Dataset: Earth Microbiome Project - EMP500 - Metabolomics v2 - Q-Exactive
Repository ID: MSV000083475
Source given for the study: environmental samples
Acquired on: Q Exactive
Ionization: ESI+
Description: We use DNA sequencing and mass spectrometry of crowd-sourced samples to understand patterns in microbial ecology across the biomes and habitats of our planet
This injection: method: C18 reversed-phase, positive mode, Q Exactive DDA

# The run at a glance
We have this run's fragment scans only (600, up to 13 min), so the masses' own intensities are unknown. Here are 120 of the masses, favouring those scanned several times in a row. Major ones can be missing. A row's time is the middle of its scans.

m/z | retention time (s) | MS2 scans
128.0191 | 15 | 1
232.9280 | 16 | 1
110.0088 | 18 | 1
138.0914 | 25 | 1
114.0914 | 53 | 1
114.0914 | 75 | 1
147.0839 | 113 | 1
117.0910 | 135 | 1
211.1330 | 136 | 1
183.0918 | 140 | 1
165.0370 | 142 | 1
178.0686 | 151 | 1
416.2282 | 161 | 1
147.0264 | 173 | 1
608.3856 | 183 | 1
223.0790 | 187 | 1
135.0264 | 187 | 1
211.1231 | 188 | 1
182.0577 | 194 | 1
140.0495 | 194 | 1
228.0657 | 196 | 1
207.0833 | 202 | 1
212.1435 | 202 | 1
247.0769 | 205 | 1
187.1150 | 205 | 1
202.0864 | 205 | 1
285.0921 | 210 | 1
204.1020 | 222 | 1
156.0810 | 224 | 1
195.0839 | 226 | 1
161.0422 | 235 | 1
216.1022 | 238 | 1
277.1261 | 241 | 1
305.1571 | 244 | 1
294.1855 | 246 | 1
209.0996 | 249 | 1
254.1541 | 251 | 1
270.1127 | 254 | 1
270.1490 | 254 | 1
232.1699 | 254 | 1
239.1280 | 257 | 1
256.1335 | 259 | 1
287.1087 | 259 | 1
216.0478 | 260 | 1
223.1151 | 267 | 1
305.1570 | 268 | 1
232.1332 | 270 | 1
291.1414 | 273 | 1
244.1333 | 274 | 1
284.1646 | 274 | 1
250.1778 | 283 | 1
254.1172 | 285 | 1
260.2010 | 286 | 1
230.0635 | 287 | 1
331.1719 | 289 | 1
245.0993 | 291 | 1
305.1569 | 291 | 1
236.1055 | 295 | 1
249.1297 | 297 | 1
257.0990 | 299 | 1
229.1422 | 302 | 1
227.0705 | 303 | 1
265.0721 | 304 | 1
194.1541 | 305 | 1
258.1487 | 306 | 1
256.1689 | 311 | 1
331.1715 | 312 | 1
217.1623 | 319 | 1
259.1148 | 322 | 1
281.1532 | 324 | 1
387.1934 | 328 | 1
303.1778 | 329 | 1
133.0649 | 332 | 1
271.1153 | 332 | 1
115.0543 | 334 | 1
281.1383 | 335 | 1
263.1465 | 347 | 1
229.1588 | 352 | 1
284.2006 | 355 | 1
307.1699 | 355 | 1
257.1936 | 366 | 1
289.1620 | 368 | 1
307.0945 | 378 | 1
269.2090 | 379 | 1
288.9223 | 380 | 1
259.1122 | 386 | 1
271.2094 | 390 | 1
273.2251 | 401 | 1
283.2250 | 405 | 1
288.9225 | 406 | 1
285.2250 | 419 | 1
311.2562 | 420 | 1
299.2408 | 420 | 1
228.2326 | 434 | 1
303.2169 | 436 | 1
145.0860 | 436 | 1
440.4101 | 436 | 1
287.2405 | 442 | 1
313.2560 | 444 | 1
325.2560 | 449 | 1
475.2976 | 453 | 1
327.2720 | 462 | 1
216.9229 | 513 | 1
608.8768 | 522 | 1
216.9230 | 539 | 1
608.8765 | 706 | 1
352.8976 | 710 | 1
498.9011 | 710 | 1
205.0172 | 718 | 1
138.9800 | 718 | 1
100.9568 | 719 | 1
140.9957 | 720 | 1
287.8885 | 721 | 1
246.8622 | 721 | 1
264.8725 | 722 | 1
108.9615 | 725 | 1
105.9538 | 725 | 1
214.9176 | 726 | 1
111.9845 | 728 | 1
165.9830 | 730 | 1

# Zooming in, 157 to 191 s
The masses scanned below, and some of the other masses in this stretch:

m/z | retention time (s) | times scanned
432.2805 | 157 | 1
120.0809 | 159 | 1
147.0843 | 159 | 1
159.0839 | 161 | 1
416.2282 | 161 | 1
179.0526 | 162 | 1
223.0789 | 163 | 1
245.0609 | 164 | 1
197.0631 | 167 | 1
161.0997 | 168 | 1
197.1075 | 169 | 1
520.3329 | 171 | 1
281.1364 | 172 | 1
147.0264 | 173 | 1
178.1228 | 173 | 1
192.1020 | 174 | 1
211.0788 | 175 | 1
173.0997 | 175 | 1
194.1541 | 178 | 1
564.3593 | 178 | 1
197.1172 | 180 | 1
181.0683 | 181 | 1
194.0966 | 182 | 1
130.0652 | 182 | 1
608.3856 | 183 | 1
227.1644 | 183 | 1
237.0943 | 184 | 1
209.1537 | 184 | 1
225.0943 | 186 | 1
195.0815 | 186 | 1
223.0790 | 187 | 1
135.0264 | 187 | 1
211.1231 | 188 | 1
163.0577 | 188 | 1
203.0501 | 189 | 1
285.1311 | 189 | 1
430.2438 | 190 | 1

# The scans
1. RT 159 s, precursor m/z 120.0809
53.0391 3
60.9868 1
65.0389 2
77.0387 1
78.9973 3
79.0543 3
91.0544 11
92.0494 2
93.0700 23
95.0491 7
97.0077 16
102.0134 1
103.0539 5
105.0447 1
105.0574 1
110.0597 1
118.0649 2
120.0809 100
Composition C8H10N+; not identified further.
Peak formulas, by exact mass: 120.0809 = C8H10N+ precursor; 103.0539 = C8H7+ (NH3 lost); 93.0700 = C7H9+ (HCN lost); 92.0494 = C6H6N+ (C2H4 lost); 91.0544 = C7H7+ (CH3N lost); 79.0543 = C6H7+ (C2H3N lost); 65.0389 = C5H5+ (C3H5N lost); 53.0391 = C4H5+ (C4H5N lost)

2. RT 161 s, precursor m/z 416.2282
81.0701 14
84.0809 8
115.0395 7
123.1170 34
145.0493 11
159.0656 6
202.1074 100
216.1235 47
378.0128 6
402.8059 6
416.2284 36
Composition C20H34NO8+; not identified further.
Peak formulas, by exact mass: 416.2284 = C20H34NO8+ precursor; 216.1235 = C10H18NO4+; 202.1074 = C9H16NO4+; 159.0656 = C7H11O4+; 145.0493 = C6H9O4+; 123.1170 = C9H15+; 115.0395 = C5H7O3+; 84.0809 = C5H10N+; 81.0701 = C6H9+

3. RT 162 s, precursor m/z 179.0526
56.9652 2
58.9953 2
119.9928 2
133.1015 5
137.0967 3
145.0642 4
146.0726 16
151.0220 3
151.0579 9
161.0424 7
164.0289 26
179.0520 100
C10H11OS+; most likely C10H10OS as [M+H]+. No structure assigned.
Peak formulas, by exact mass: 179.0520 = C10H11OS+ precursor; 164.0289 = C9H8OS+•; 161.0424 = C10H9S+ (H2O lost); 151.0579 = C9H11S+ (CO lost); 151.0220 = C8H7OS+ (C2H4 lost); 146.0726 = C10H10O+•; 145.0642 = C10H9O+ (H2S lost); 58.9953 = C2H3S+
Structure candidates for C10H10OS [M+H]+, most likely first: 0.49 6-Methylthiochroman-4-one, Cc1ccc2c(c1)C(=O)CCS2; 0.51 something else

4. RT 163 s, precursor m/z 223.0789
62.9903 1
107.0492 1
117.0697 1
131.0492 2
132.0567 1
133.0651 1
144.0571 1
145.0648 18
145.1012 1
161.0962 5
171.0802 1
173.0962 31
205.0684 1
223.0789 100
Best ion formula, uncertain: C12H15O2S+.
Peak formulas, by exact mass: 223.0789 = C12H15O2S+ precursor; 173.0962 = C12H13O+ (H2OS lost); 161.0962 = C11H13O+ (CH2OS lost); 145.0648 = C10H9O+ (C2H6OS lost); 131.0492 = C9H7O+ (C3H8OS lost)

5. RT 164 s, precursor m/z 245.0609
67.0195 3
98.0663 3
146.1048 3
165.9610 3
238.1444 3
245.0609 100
Best ion formula, uncertain: C12H14NaO2S+. Another ion of the same compound would help confirm this.

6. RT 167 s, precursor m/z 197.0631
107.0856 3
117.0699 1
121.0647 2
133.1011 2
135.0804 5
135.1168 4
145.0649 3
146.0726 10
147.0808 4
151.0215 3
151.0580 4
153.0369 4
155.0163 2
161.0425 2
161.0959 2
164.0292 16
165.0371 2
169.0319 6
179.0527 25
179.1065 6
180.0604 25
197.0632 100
Composition C10H13O2S+; not identified further.
Peak formulas, by exact mass: 197.0632 = C10H13O2S+ precursor; 180.0604 = C10H12OS+•; 179.0527 = C10H11OS+ (H2O lost); 169.0319 = C8H9O2S+ (C2H4 lost); 165.0371 = C9H9OS+ (CH4O lost); 164.0292 = C9H8OS+•; 161.0425 = C10H9S+ (2 H2O lost); 155.0163 = C7H7O2S+ (C3H6 lost); 153.0369 = C8H9OS+ (C2H4O lost); 151.0580 = C9H11S+ (CH2O2 lost); 151.0215 = C8H7OS+ (C2H6O lost); 147.0808 = C10H11O+ (H2OS lost); 146.0726 = C10H10O+•; 145.0649 = C10H9O+; 135.0804 = C9H11O+ (CH2OS lost); 133.1011 = C10H13+ (O2S lost); 121.0647 = C8H9O+ (C2H4OS lost); 117.0699 = C9H9+ (CH4O2S lost); 107.0856 = C8H11+ (C2H2O2S lost)

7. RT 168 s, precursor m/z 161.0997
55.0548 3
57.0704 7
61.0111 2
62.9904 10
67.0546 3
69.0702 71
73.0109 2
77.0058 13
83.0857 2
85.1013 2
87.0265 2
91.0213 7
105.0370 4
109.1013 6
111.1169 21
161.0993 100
C8H17OS+; most likely C8H16OS as [M+H]+. No structure assigned.
Peak formulas, by exact mass: 161.0993 = C8H17OS+ precursor; 111.1169 = C8H15+ (H2OS lost); 109.1013 = C8H13+; 105.0370 = C4H9OS+ (C4H8 lost); 91.0213 = C3H7OS+ (C5H10 lost); 77.0058 = C2H5OS+ (C6H12 lost); 69.0702 = C5H9+ (C3H8OS lost); 62.9904 = CH3OS+ (C7H14 lost); 57.0704 = C4H9+; 55.0548 = C4H7+
Structure candidates for C8H16OS [M+H]+, most likely first: 0.11 1-sulfinyloctane, CCCCCCCC=S=O; 0.04 3-butyl-1-oxido-2,3,4,5-tetrahydrothiophen-1-ium, CCCCC1CC[S+]([O-])C1; 0.04 2,4,6-trimethylthiane 1-oxide, CC1CC(C)S(=O)C(C)C1; 0.81 something else

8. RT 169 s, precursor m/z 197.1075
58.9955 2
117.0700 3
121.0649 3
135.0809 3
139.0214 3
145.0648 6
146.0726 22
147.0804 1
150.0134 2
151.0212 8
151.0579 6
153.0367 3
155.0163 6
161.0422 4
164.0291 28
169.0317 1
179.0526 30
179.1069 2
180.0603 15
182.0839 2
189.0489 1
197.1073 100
Best ion formula, uncertain: C13H13N2+. Another ion of the same compound would help confirm this.

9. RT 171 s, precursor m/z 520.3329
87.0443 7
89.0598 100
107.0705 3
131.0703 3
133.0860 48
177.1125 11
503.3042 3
Putatively undecaethylene glycol (C22H46O12, [M+NH4]+): O(CCOCCOCCO)CCOCCOCCOCCOCCOCCOCCOCCO. Class: Organooxygen compounds.
Peak formulas, by exact mass: 177.1125 = C8H17O4+; 133.0860 = C6H13O3+; 131.0703 = C6H11O3+; 89.0598 = C4H9O2+; 87.0443 = C4H7O2+

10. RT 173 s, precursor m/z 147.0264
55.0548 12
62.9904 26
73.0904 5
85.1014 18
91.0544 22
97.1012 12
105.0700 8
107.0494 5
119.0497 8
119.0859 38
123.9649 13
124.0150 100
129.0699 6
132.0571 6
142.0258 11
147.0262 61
No confident match or formula.

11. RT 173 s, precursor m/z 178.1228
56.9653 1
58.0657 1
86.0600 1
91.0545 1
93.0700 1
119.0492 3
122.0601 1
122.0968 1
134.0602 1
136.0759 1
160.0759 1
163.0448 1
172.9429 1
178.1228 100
C11H16NO+; most likely C11H15NO as [M+H]+. No structure assigned. Class: Benzene and substituted derivatives.
Peak formulas, by exact mass: 178.1228 = C11H16NO+ precursor; 136.0759 = C8H10NO+ (C3H6 lost); 134.0602 = C8H8NO+ (C3H8 lost); 122.0968 = C8H12N+ (C3H4O lost); 122.0601 = C7H8NO+ (C4H8 lost); 119.0492 = C8H7O+ (C3H9N lost); 93.0700 = C7H9+ (C4H7NO lost); 91.0545 = C7H7+ (C4H9NO lost); 86.0600 = C4H8NO+ (C7H8 lost); 58.0657 = C3H8N+

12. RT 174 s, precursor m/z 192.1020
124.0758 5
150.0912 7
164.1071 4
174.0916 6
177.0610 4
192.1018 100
Composition C11H14NO2+; not identified further.
Peak formulas, by exact mass: 192.1018 = C11H14NO2+ precursor; 174.0916 = C11H12NO+ (H2O lost); 164.1071 = C10H14NO+ (CO lost); 150.0912 = C9H12NO+ (C2H2O lost); 124.0758 = C7H10NO+ (C4H4O lost)

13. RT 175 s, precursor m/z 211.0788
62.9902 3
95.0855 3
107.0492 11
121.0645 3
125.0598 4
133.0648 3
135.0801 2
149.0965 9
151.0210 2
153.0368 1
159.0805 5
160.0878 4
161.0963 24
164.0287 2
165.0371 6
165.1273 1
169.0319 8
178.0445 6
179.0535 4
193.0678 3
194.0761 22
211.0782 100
Composition C11H15O2S+; not identified further.
Peak formulas, by exact mass: 211.0782 = C11H15O2S+ precursor; 194.0761 = C11H14OS+•; 193.0678 = C11H13OS+ (H2O lost); 179.0535 = C10H11OS+ (CH4O lost); 178.0445 = C10H10OS+•; 169.0319 = C8H9O2S+ (C3H6 lost); 165.0371 = C9H9OS+ (C2H6O lost); 161.0963 = C11H13O+ (H2OS lost); 160.0878 = C11H12O+•; 159.0805 = C11H11O+; 153.0368 = C8H9OS+ (C3H6O lost); 151.0210 = C8H7OS+ (C3H8O lost); 149.0965 = C10H13O+ (CH2OS lost); 135.0801 = C9H11O+ (C2H4OS lost); 133.0648 = C9H9O+ (C2H6OS lost); 125.0598 = C7H9O2+ (C4H6S lost); 121.0645 = C8H9O+ (C3H6OS lost); 107.0492 = C7H7O+; 95.0855 = C7H11+; 62.9902 = CH3OS+

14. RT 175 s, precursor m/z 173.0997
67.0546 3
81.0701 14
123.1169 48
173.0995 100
C9H17OS+; most likely C9H16OS as [M+H]+. No structure assigned.
Peak formulas, by exact mass: 173.0995 = C9H17OS+ precursor; 123.1169 = C9H15+ (H2OS lost); 81.0701 = C6H9+ (C3H8OS lost); 67.0546 = C5H7+
Structure candidates for C9H16OS [M+H]+, most likely first: 0.13 CC(C)C1CC2(C1)CS(=O)C2; 0.05 5,5-dimethyl-4-propyl-2H-thiophene 1-oxide, CCCC1=CCS(=O)C1(C)C; 0.05 3-sulfinylpropylcyclohexane, O=S=CCCC1CCCCC1; 0.03 4-tert-butyl-3,6-dihydro-2H-thiopyran 1-oxide, CC(C)(C)C1=CCS(=O)CC1; 0.74 something else

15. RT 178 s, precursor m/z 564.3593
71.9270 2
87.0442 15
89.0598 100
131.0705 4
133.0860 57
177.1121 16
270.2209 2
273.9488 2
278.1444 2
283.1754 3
Tentative: dodecaethylene glycol (C24H50O13, [M+NH4]+), O(CCOCCOCCOCCOCCO)CCOCCOCCOCCOCCOCCOCCO, or a close isomer. Class: Organic oxygen compounds / Organooxygen compounds.
Peak formulas, by exact mass: 177.1121 = C8H17O4+; 133.0860 = C6H13O3+; 131.0705 = C6H11O3+; 89.0598 = C4H9O2+; 87.0442 = C4H7O2+

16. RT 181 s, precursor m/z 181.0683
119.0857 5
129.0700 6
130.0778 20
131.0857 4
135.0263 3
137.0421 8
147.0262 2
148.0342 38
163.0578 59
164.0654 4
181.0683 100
Composition C10H13OS+; not identified further.
Peak formulas, by exact mass: 181.0683 = C10H13OS+ precursor; 163.0578 = C10H11S+ (H2O lost); 148.0342 = C9H8S+•; 137.0421 = C8H9S+ (C2H4O lost); 135.0263 = C8H7S+ (C2H6O lost); 131.0857 = C10H11+ (H2OS lost); 130.0778 = C10H10+•; 129.0700 = C10H9+; 119.0857 = C9H11+ (CH2OS lost)

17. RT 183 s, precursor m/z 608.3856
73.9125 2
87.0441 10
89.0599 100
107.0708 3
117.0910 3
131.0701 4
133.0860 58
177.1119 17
C26H54O14, seen as [M+NH4]+; assigned to HO-PEG13-OH, OCCOCCOCCOCCOCCOCCOCCOCCOCCOCCOCCOCCOCCO. Class: Organooxygen compounds.
Peak formulas, by exact mass: 177.1119 = C8H17O4+; 133.0860 = C6H13O3+; 131.0701 = C6H11O3+; 89.0599 = C4H9O2+; 87.0441 = C4H7O2+
Structure candidates for C26H54O14 [M+NH4]+, most likely first: 0.97 HO-PEG13-OH, OCCOCCOCCOCCOCCOCCOCCOCCOCCOCCOCCOCCOCCO; 0.03 something else

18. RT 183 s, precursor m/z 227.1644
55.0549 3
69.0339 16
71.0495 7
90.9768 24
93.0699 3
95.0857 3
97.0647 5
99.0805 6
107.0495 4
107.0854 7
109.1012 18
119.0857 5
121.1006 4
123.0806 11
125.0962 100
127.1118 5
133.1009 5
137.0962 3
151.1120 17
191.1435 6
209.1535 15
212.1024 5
Composition C13H23O3+; not identified further.
Peak formulas, by exact mass: 209.1535 = C13H21O2+ (H2O lost); 191.1435 = C13H19O+ (2 H2O lost); 151.1120 = C10H15O+ (C3H8O2 lost); 133.1009 = C10H13+; 127.1118 = C8H15O+; 125.0962 = C8H13O+; 123.0806 = C8H11O+; 119.0857 = C9H11+; 109.1012 = C8H13+; 107.0854 = C8H11+; 99.0805 = C6H11O+; 97.0647 = C6H9O+; 71.0495 = C4H7O+; 69.0339 = C4H5O+

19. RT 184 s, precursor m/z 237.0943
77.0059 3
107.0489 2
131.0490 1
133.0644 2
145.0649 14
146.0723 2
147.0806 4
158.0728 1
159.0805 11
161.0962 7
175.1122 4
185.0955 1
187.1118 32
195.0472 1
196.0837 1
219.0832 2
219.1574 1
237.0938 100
Best ion formula, uncertain: C13H17O2S+.
Peak formulas, by exact mass: 237.0938 = C13H17O2S+ precursor; 219.0832 = C13H15OS+ (H2O lost); 195.0472 = C10H11O2S+ (C3H6 lost); 187.1118 = C13H15O+ (H2OS lost); 175.1122 = C12H15O+ (CH2OS lost); 161.0962 = C11H13O+ (C2H4OS lost); 159.0805 = C11H11O+ (C2H6OS lost); 147.0806 = C10H11O+ (C3H6OS lost); 145.0649 = C10H9O+ (C3H8OS lost); 133.0644 = C9H9O+; 107.0489 = C7H7O+; 77.0059 = C2H5OS+

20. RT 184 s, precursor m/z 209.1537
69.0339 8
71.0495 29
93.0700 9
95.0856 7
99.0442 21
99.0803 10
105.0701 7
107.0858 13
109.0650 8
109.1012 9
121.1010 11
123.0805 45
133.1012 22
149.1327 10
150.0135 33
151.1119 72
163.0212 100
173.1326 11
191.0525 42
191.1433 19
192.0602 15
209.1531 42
C13H21O2+; most likely C13H20O2 as [M+H]+. No structure assigned.
Peak formulas, by exact mass: 209.1531 = C13H21O2+ precursor; 191.1433 = C13H19O+ (H2O lost); 173.1326 = C13H17+ (2 H2O lost); 151.1119 = C10H15O+ (C3H6O lost); 149.1327 = C11H17+ (C2H4O2 lost); 133.1012 = C10H13+ (C3H8O2 lost); 123.0805 = C8H11O+ (C5H10O lost); 121.1010 = C9H13+ (C4H8O2 lost); 109.1012 = C8H13+; 109.0650 = C7H9O+; 107.0858 = C8H11+; 105.0701 = C8H9+; 99.0803 = C6H11O+; 99.0442 = C5H7O2+; 95.0856 = C7H11+; 93.0700 = C7H9+; 71.0495 = C4H7O+; 69.0339 = C4H5O+
Structure candidates for C13H20O2 [M+H]+, most likely first: 0.49 CC(=O)C=CC12OC1(C)CCCC2(C)C; 0.10 3,5,5-trimethyl-4-(3-oxobutyl)cyclohex-2-en-1-one, CC(=O)CCC1C(C)=CC(=O)CC1(C)C; 0.41 something else

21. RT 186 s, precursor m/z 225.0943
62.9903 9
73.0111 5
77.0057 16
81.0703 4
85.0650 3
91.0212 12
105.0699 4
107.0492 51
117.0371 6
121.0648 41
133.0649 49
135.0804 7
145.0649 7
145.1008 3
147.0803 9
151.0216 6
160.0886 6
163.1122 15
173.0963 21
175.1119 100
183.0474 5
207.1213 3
Tentative formulas, best first: C12H17O2S+ 0.81. Assuming C12H17O2S+: fragments: 183.0474 C9H11O2S+, 175.1119 C12H15O+, 173.0963 C12H13O+, 163.1122 C11H15O+, 151.0216 C8H7OS+, 147.0803 C10H11O+, 145.0649 C10H9O+, 135.0804 C9H11O+, 133.0649 C9H9O+, 121.0648 C8H9O+, 117.0371 C5H9OS+, 107.0492 C7H7O+, 105.0699 C8H9+, 91.0212 C3H7OS+, 77.0057 C2H5OS+, 73.0111 C3H5S+, 62.9903 CH3OS+.

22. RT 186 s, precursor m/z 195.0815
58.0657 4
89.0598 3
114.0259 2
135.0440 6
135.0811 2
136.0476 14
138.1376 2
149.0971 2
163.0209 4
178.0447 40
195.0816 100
Composition C9H16NaOS+; not identified further. Another ion of the same compound would help confirm this.

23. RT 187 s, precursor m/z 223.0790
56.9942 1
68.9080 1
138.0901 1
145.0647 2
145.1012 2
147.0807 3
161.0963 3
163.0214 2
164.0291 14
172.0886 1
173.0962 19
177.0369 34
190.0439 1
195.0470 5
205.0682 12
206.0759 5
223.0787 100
Composition C12H15O2S+; not identified further.
Peak formulas, by exact mass: 223.0787 = C12H15O2S+ precursor; 206.0759 = C12H14OS+•; 205.0682 = C12H13OS+ (H2O lost); 195.0470 = C10H11O2S+ (C2H4 lost); 177.0369 = C10H9OS+ (C2H6O lost); 173.0962 = C12H13O+ (H2OS lost); 164.0291 = C9H8OS+•; 163.0214 = C9H7OS+ (C3H8O lost); 161.0963 = C11H13O+ (CH2OS lost); 147.0807 = C10H11O+ (C2H4OS lost); 145.1012 = C11H13+ (CH2O2S lost); 145.0647 = C10H9O+ (C2H6OS lost)

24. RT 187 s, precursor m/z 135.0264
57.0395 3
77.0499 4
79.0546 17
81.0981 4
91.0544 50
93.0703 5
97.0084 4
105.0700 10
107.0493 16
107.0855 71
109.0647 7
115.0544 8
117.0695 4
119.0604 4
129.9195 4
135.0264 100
Best ion formula, uncertain: C8H7S+. Possibly formed in the source.

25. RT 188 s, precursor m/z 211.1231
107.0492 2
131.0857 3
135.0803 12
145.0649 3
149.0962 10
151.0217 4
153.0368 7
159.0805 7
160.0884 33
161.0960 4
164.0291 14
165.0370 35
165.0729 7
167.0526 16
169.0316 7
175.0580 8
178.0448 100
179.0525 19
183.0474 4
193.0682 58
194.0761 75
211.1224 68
No confident match or formula.

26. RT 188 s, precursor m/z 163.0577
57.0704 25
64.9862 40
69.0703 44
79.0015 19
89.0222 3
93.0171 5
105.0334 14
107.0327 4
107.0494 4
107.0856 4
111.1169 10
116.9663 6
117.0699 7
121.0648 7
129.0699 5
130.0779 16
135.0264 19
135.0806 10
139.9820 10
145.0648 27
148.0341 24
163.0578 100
Composition C10H11S+; not identified further. Another ion of the same compound would help confirm this.

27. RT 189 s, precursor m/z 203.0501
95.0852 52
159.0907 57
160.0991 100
Composition C10H12NaOS+; not identified further. Another ion of the same compound would help confirm this.

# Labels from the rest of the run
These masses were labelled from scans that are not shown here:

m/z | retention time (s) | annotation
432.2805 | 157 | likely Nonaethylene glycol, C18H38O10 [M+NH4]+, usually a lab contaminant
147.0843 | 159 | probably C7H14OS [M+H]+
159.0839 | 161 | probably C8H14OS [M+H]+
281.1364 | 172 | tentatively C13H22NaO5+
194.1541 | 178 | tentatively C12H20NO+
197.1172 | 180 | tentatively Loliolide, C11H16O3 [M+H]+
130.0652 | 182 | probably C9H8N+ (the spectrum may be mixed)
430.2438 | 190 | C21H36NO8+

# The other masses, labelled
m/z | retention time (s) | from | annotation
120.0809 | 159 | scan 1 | C8H10N+
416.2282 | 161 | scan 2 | C20H34NO8+
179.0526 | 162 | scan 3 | probably C10H10OS [M+H]+
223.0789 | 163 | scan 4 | tentatively C12H15O2S+
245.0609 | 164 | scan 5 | tentatively C12H14NaO2S+
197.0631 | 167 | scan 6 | C10H13O2S+
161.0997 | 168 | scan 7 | probably C8H16OS [M+H]+
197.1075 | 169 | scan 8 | tentatively C13H13N2+
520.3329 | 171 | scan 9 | putatively undecaethylene glycol, C22H46O12 [M+NH4]+, usually a lab contaminant
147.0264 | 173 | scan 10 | not assigned
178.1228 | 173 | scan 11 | probably C11H15NO [M+H]+
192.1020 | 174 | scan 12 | C11H14NO2+
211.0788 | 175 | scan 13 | C11H15O2S+
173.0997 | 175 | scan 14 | probably C9H16OS [M+H]+
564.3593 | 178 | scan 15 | tentatively dodecaethylene glycol or an isomer, C24H50O13 [M+NH4]+, usually a lab contaminant
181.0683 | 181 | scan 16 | C10H13OS+
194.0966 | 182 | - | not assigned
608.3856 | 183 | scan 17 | HO-PEG13-OH, C26H54O14 [M+NH4]+, usually a lab contaminant
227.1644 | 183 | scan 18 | C13H23O3+
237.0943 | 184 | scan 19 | tentatively C13H17O2S+
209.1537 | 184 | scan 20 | probably C13H20O2 [M+H]+
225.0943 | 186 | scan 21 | not assigned
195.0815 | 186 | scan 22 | probably C9H16NaOS+
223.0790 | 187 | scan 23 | C12H15O2S+
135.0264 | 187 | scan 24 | tentatively C8H7S+
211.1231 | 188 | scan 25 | not assigned
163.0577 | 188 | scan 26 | probably C10H11S+
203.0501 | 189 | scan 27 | probably C10H12NaOS+
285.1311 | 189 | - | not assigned